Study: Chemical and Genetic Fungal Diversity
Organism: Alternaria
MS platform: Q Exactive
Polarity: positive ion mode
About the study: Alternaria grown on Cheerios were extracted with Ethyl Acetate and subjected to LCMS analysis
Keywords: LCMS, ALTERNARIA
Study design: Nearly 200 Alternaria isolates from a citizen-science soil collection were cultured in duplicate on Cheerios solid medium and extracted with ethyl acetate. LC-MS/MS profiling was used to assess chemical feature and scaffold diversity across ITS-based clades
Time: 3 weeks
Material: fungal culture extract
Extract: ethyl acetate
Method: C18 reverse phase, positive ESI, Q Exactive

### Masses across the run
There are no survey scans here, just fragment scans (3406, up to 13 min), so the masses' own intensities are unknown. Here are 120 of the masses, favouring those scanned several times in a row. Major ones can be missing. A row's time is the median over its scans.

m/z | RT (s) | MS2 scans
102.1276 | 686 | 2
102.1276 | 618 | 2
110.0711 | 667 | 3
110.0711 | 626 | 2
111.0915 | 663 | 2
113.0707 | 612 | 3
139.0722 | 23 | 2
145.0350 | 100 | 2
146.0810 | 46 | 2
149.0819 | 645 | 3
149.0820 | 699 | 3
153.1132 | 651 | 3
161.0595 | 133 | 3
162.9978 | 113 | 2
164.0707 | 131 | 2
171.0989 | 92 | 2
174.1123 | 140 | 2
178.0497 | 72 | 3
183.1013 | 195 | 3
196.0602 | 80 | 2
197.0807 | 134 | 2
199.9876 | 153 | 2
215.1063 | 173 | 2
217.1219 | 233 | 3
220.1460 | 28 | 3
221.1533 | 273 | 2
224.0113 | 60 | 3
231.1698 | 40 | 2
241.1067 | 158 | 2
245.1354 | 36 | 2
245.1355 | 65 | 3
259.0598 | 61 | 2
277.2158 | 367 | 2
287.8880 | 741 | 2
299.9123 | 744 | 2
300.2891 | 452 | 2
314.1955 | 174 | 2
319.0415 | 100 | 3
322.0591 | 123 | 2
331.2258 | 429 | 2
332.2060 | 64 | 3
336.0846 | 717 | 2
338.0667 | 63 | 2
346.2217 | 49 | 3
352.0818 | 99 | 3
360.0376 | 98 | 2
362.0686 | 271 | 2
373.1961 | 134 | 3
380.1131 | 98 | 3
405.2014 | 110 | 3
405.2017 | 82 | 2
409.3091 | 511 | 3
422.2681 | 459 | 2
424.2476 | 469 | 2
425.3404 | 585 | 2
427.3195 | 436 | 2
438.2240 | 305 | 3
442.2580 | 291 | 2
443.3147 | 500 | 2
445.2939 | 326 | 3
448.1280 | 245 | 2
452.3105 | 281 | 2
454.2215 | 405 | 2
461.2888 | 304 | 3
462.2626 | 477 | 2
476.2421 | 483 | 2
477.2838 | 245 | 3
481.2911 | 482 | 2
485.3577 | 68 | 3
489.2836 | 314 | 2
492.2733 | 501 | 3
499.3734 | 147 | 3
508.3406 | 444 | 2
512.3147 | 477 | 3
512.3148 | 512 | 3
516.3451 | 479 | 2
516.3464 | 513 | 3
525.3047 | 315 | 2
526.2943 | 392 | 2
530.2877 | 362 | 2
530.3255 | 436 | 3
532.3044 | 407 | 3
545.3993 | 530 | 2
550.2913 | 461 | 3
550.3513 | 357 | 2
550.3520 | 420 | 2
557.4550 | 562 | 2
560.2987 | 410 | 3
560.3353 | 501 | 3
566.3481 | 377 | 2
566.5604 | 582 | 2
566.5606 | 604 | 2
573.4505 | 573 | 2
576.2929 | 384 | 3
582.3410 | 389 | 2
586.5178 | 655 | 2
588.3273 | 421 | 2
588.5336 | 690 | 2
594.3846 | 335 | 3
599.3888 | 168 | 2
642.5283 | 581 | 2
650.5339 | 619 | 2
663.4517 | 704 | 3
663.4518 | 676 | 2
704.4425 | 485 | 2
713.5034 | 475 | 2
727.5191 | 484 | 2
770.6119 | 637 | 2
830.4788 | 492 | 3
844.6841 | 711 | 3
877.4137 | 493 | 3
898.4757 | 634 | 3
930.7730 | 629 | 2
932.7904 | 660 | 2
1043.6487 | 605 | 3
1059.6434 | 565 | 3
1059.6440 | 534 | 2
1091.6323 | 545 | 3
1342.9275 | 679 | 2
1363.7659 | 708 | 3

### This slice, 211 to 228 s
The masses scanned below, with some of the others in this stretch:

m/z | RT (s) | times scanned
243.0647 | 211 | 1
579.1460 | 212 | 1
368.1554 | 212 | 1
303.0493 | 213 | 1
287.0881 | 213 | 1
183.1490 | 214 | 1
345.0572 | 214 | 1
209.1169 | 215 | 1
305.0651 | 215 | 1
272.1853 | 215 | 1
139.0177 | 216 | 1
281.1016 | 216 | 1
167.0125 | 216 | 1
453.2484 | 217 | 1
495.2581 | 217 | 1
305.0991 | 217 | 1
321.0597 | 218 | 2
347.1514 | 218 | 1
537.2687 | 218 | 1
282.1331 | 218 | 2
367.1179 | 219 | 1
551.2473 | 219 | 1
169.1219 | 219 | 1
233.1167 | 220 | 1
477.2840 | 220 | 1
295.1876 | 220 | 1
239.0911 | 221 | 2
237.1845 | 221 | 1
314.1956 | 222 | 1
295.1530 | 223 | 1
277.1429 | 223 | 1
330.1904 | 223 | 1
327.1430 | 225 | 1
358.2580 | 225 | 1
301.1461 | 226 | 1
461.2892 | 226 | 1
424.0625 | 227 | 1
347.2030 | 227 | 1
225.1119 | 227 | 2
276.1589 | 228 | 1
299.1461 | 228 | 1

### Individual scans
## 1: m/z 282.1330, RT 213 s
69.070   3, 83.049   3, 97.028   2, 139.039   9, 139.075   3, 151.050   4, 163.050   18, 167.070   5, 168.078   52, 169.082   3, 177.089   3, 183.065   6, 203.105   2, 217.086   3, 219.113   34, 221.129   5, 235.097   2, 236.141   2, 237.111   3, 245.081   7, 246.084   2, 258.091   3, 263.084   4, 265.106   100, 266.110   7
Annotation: Ion formula C14H20NO5+; adduct and structure open. Another ion of the same compound would help confirm this.
Peaks: 139.039 C7H7O3+ | 167.070 C9H11O3+ | 168.078 C9H12O3+• | 183.065 C9H11O4+ | 265.106 C14H17O5+

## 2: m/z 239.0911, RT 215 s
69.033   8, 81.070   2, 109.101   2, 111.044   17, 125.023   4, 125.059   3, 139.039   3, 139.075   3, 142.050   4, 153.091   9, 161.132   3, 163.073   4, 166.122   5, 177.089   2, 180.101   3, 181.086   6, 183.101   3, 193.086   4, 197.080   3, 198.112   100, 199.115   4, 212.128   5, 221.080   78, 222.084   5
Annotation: Likely formula C12H14O5 ([M+H]+, ion C12H15O5+). Much of the strong signal is not assigned to this ion.

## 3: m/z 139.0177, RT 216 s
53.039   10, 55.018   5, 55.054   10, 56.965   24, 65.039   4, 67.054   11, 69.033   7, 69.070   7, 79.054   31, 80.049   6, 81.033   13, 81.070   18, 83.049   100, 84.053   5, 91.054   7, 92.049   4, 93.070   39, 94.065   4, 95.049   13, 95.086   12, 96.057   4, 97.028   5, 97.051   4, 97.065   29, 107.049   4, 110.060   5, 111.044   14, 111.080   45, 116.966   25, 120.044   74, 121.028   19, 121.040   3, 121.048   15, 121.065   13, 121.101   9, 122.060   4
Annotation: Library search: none. No formula scored well. Low-mass fragments fit 55.054 C4H7+.

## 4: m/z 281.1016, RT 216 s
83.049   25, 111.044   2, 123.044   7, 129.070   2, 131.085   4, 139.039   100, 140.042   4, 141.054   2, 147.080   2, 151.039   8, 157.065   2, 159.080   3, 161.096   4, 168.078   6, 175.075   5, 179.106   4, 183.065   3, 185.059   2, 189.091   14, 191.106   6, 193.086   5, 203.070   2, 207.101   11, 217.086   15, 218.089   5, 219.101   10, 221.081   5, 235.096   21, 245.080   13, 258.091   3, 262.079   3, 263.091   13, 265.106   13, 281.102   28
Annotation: Likely formula C14H16O6 ([M+H]+, ion C14H17O6+).
Peaks: 83.049 C5H7O+ | 123.044 C7H7O2+ | 131.085 C10H11+ | 139.039 C7H7O3+ | 151.039 C8H7O3+ | 161.096 C11H13O+ | 175.075 C11H11O2+ | 189.091 C12H13O2+ | 191.106 C12H15O2+ | 193.086 C11H13O3+ | 207.101 C12H15O3+ | 217.086 C13H13O3+ | 219.101 C13H15O3+ | 221.081 C12H13O4+ | 235.096 C13H15O4+ | 245.080 C14H13O4+ | 263.091 C14H15O5+ | 281.102 precursor

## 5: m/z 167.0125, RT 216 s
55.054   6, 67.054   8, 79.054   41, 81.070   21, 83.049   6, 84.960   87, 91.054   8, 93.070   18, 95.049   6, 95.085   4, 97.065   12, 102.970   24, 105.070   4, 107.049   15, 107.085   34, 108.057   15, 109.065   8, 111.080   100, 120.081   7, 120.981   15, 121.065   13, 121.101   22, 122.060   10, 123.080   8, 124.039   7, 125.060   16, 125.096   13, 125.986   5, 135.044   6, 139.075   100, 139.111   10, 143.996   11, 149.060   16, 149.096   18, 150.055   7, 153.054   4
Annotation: Reads as inorganic or metal-containing ion. A better scan would help confirm this.

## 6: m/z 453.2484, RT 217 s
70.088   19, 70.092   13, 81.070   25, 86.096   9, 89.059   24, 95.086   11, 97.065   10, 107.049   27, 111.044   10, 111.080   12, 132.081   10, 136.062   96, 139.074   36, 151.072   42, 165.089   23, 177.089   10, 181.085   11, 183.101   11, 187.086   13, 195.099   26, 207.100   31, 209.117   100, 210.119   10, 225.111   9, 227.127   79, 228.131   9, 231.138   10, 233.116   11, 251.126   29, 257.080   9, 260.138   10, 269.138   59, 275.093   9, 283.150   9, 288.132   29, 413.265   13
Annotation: Ion formula C24H37O8+; adduct and structure open. A better scan would help confirm this.
Peaks: 81.070 C6H9+ | 89.059 C4H9O2+ | 95.086 C7H11+ | 97.065 C6H9O+ | 107.049 C7H7O+ | 111.044 C6H7O2+ | 111.080 C7H11O+ | 181.085 C10H13O3+ | 183.101 C10H15O3+ | 209.117 C12H17O3+ | 225.111 C12H17O4+ | 227.127 C12H19O4+ | 231.138 C15H19O2+ | 233.116 C14H17O3+ | 251.126 C14H19O4+ | 269.138 C14H21O5+

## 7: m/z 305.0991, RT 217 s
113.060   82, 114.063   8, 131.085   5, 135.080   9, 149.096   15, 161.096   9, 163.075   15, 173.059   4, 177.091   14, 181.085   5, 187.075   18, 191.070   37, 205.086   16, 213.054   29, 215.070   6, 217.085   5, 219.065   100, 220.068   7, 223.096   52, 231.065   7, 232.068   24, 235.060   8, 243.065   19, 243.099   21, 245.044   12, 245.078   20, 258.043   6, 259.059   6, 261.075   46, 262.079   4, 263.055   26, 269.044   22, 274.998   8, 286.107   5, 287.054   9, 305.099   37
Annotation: Likely formula C14H18O6 ([M+Na]+, ion C14H18NaO6+). A better scan would help confirm this.
Peaks: 113.060 C6H9O2+ | 131.085 C10H11+ | 135.080 C9H11O+ | 149.096 C10H13O+ | 161.096 C11H13O+ | 163.075 C10H11O2+ | 173.059 C11H9O2+ | 177.091 C11H13O2+ | 181.085 C10H13O3+ | 187.075 C12H11O2+ | 191.070 C11H11O3+ | 205.086 C12H13O3+ | 213.054 C13H9O3+ | 215.070 C13H11O3+ | 217.085 C13H13O3+ | 219.065 C12H11O4+ | 223.096 C12H15O4+ | 231.065 C13H11O4+ | 235.060 C12H11O5+ | 243.099 C13H16NaO3+ | 245.078 C12H14NaO4+ | 305.099 precursor

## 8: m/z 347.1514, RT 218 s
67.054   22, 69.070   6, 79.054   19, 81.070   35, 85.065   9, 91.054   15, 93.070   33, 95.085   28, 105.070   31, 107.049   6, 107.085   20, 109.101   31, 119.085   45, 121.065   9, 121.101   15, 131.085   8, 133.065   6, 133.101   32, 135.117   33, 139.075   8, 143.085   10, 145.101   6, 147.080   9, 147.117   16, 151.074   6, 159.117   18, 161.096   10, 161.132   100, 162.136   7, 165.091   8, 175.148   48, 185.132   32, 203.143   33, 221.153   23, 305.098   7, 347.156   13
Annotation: Ion formula probably C16H27O6S+. Another ion of the same compound would help confirm this.
Peaks: 67.054 C5H7+ | 69.070 C5H9+ | 79.054 C6H7+ | 81.070 C6H9+ | 85.065 C5H9O+ | 91.054 C7H7+ | 93.070 C7H9+ | 95.085 C7H11+ | 105.070 C8H9+ | 107.049 C7H7O+ | 107.085 C8H11+ | 109.101 C8H13+ | 119.085 C9H11+ | 121.065 C8H9O+ | 131.085 C10H11+ | 133.065 C9H9O+ | 133.101 C10H13+ | 135.117 C10H15+ | 139.075 C8H11O2+ | 143.085 C11H11+ | 145.101 C11H13+ | 147.080 C10H11O+ | 147.117 C11H15+ | 151.074 C9H11O2+ | 159.117 C12H15+ | 161.096 C11H13O+ | 161.132 C12H17+ | 165.091 C10H13O2+ | 175.148 C13H19+ | 185.132 C14H17+ | 203.143 C14H19O+ | 221.153 C14H21O2+

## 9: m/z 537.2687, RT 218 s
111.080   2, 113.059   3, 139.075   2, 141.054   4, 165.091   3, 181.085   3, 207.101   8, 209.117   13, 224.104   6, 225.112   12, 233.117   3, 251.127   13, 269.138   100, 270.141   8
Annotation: Ion formula C28H41O10+; adduct and structure open. Likely class: Pyrans.
Peaks: 141.054 C7H9O3+ | 207.101 C12H15O3+ | 209.117 C12H17O3+ | 225.112 C12H17O4+ | 251.127 C14H19O4+ | 269.138 C14H21O5+

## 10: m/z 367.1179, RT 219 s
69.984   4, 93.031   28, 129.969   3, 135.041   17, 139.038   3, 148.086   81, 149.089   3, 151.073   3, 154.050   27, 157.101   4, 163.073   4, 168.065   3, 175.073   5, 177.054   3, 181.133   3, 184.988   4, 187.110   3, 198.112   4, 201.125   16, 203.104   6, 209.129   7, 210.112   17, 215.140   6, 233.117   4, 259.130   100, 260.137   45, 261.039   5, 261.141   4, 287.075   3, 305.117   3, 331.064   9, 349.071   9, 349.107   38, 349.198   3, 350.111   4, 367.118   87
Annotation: Ion formula probably C21H19O6+. A better scan would help confirm this. Much of the strong signal is not assigned to this ion.

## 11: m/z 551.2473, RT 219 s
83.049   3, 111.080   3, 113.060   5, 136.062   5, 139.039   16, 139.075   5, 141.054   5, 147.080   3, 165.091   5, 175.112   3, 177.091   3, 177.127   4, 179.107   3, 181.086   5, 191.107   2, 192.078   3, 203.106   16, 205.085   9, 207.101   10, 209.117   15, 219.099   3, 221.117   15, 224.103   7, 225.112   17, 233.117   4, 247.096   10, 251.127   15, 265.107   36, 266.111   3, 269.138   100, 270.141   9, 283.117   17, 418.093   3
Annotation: Ion formula probably C28H39O11+.
Peaks: 113.060 C6H9O2+ | 139.039 C7H7O3+ | 139.075 C8H11O2+ | 141.054 C7H9O3+ | 165.091 C10H13O2+ | 181.086 C10H13O3+ | 203.106 C13H15O2+ | 205.085 C12H13O3+ | 207.101 C12H15O3+ | 209.117 C12H17O3+ | 221.117 C13H17O3+ | 225.112 C12H17O4+ | 247.096 C14H15O4+ | 251.127 C14H19O4+ | 265.107 C14H17O5+ | 269.138 C14H21O5+ | 283.117 C14H19O6+

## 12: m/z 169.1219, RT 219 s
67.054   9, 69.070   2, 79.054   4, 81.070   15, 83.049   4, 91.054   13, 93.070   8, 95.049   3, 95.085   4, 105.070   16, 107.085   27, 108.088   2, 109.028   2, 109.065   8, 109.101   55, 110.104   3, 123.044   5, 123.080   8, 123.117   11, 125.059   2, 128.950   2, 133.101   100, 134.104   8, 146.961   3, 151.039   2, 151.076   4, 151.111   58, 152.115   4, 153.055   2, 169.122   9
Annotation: Ion formula C10H17O2+; adduct and structure open. Likely class: Lactones.
Peaks: 67.054 C5H7+ | 81.070 C6H9+ | 83.049 C5H7O+ | 91.054 C7H7+ | 93.070 C7H9+ | 95.085 C7H11+ | 105.070 C8H9+ | 107.085 C8H11+ | 109.065 C7H9O+ | 109.101 C8H13+ | 123.080 C8H11O+ | 123.117 C9H15+ | 133.101 C10H13+ | 151.111 C10H15O+ | 169.122 precursor

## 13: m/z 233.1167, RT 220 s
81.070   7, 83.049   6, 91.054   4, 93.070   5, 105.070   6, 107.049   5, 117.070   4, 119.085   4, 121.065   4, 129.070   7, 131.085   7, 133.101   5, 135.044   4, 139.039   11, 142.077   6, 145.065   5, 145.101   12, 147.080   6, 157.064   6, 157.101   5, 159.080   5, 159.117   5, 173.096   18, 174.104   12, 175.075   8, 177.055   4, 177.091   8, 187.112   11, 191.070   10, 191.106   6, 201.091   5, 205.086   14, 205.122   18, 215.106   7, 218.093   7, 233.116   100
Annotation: Ion formula C14H17O3+; adduct and structure open.
Peaks: 81.070 C6H9+ | 83.049 C5H7O+ | 91.054 C7H7+ | 93.070 C7H9+ | 105.070 C8H9+ | 107.049 C7H7O+ | 117.070 C9H9+ | 119.085 C9H11+ | 121.065 C8H9O+ | 129.070 C10H9+ | 131.085 C10H11+ | 133.101 C10H13+ | 135.044 C8H7O2+ | 139.039 C7H7O3+ | 142.077 C11H10+• | 145.065 C10H9O+ | 145.101 C11H13+ | 147.080 C10H11O+ | 157.064 C11H9O+ | 157.101 C12H13+ | 159.080 C11H11O+ | 159.117 C12H15+ | 173.096 C12H13O+ | 174.104 C12H14O+• | 175.075 C11H11O2+ | 177.055 C10H9O3+ | 177.091 C11H13O2+ | 187.112 C13H15O+ | 191.070 C11H11O3+ | 191.106 C12H15O2+ | 201.091 C13H13O2+ | 205.086 C12H13O3+ | 205.122 C13H17O2+ | 215.106 C14H15O2+ | 218.093 C13H14O3+• | 233.116 precursor

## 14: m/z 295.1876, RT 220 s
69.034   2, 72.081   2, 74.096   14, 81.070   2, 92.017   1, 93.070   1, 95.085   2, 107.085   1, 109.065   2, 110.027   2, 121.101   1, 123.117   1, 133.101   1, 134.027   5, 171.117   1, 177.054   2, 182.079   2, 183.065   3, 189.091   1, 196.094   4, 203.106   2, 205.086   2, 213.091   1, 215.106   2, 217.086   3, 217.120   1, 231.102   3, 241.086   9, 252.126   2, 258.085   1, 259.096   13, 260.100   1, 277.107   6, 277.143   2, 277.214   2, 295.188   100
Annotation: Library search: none. No formula scored well. Low-mass fragments fit 123.117 C9H15+, 95.085 C7H11+, 93.070 C7H9+, 81.070 C6H9+, 74.096 C4H12N+, 72.081 C4H10N+, 69.034 C4H5O+.

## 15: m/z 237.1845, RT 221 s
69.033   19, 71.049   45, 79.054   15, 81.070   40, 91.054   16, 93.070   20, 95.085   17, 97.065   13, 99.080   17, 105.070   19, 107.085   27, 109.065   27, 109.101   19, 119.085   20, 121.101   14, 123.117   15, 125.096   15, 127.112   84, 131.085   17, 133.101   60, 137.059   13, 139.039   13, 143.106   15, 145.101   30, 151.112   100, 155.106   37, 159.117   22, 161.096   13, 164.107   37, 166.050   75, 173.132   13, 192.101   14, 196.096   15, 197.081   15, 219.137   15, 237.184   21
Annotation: Ion formula C15H25O2+; adduct and structure open.
Peaks: 69.033 C4H5O+ | 71.049 C4H7O+ | 79.054 C6H7+ | 81.070 C6H9+ | 91.054 C7H7+ | 93.070 C7H9+ | 95.085 C7H11+ | 97.065 C6H9O+ | 99.080 C6H11O+ | 105.070 C8H9+ | 107.085 C8H11+ | 109.065 C7H9O+ | 109.101 C8H13+ | 119.085 C9H11+ | 123.117 C9H15+ | 125.096 C8H13O+ | 127.112 C8H15O+ | 133.101 C10H13+ | 137.059 C8H9O2+ | 143.106 C8H15O2+ | 151.112 C10H15O+ | 155.106 C9H15O2+ | 159.117 C12H15+ | 173.132 C13H17+ | 237.184 precursor

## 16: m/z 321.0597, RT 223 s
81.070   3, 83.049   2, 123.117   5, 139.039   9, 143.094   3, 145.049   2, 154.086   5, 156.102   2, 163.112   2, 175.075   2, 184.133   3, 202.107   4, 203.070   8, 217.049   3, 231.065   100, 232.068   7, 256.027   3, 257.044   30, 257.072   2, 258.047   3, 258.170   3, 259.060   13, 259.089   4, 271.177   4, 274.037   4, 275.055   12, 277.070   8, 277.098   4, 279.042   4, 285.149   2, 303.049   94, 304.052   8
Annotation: Likely formula C15H12O8 ([M+H]+, ion C15H13O8+). Likely class: Benzene and substituted derivatives.
Peaks: 139.039 C7H7O3+ | 203.070 C12H11O3+ | 231.065 C13H11O4+ | 257.044 C14H9O5+ | 259.060 C14H11O5+ | 275.055 C14H11O6+ | 277.070 C14H13O6+ | 303.049 C15H11O7+

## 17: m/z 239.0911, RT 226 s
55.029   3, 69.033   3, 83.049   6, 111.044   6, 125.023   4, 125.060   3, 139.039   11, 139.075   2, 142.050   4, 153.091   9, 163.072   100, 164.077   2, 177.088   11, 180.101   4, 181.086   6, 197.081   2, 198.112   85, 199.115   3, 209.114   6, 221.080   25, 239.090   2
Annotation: Ion formula C12H15O5+; adduct and structure open. A better scan would help confirm this. Much of the strong signal is not assigned to this ion.

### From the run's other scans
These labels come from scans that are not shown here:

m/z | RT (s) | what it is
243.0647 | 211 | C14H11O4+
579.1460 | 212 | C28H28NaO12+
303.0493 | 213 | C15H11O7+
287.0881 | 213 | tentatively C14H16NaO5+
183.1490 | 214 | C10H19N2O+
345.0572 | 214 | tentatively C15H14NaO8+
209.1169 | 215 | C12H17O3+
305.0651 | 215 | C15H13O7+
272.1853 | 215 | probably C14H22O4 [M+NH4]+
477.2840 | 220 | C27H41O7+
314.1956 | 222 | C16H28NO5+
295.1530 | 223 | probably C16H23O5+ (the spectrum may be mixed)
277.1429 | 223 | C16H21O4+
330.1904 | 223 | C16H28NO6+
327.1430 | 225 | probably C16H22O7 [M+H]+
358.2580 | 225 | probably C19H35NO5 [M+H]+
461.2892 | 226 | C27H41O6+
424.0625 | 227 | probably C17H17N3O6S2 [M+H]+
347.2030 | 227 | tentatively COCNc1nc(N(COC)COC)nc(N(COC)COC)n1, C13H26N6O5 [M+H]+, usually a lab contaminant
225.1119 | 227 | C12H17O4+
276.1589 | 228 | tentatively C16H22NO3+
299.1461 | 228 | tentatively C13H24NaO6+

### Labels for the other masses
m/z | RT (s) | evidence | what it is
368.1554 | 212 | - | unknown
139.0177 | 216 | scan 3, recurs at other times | unknown (perhaps background, or a peak's tail)
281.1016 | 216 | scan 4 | probably C14H16O6 [M+H]+
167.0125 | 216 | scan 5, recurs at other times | probably an inorganic or metal-containing ion (perhaps background, or a peak's tail)
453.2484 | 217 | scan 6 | probably C24H37O8+
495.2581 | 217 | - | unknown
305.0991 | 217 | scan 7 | probably C14H18O6 [M+Na]+
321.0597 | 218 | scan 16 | probably C15H12O8 [M+H]+
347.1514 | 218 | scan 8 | tentatively C16H27O6S+
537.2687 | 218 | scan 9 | C28H41O10+
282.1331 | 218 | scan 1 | probably C14H20NO5+
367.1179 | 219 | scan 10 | tentatively C21H19O6+ (the spectrum may be mixed)
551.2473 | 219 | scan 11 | tentatively C28H39O11+
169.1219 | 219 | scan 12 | C10H17O2+
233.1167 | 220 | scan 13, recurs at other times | C14H17O3+ (perhaps background, or a peak's tail)
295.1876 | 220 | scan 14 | unknown
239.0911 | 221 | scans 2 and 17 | probably C12H14O5 [M+H]+ (the spectrum may be mixed)
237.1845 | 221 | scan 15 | C15H25O2+
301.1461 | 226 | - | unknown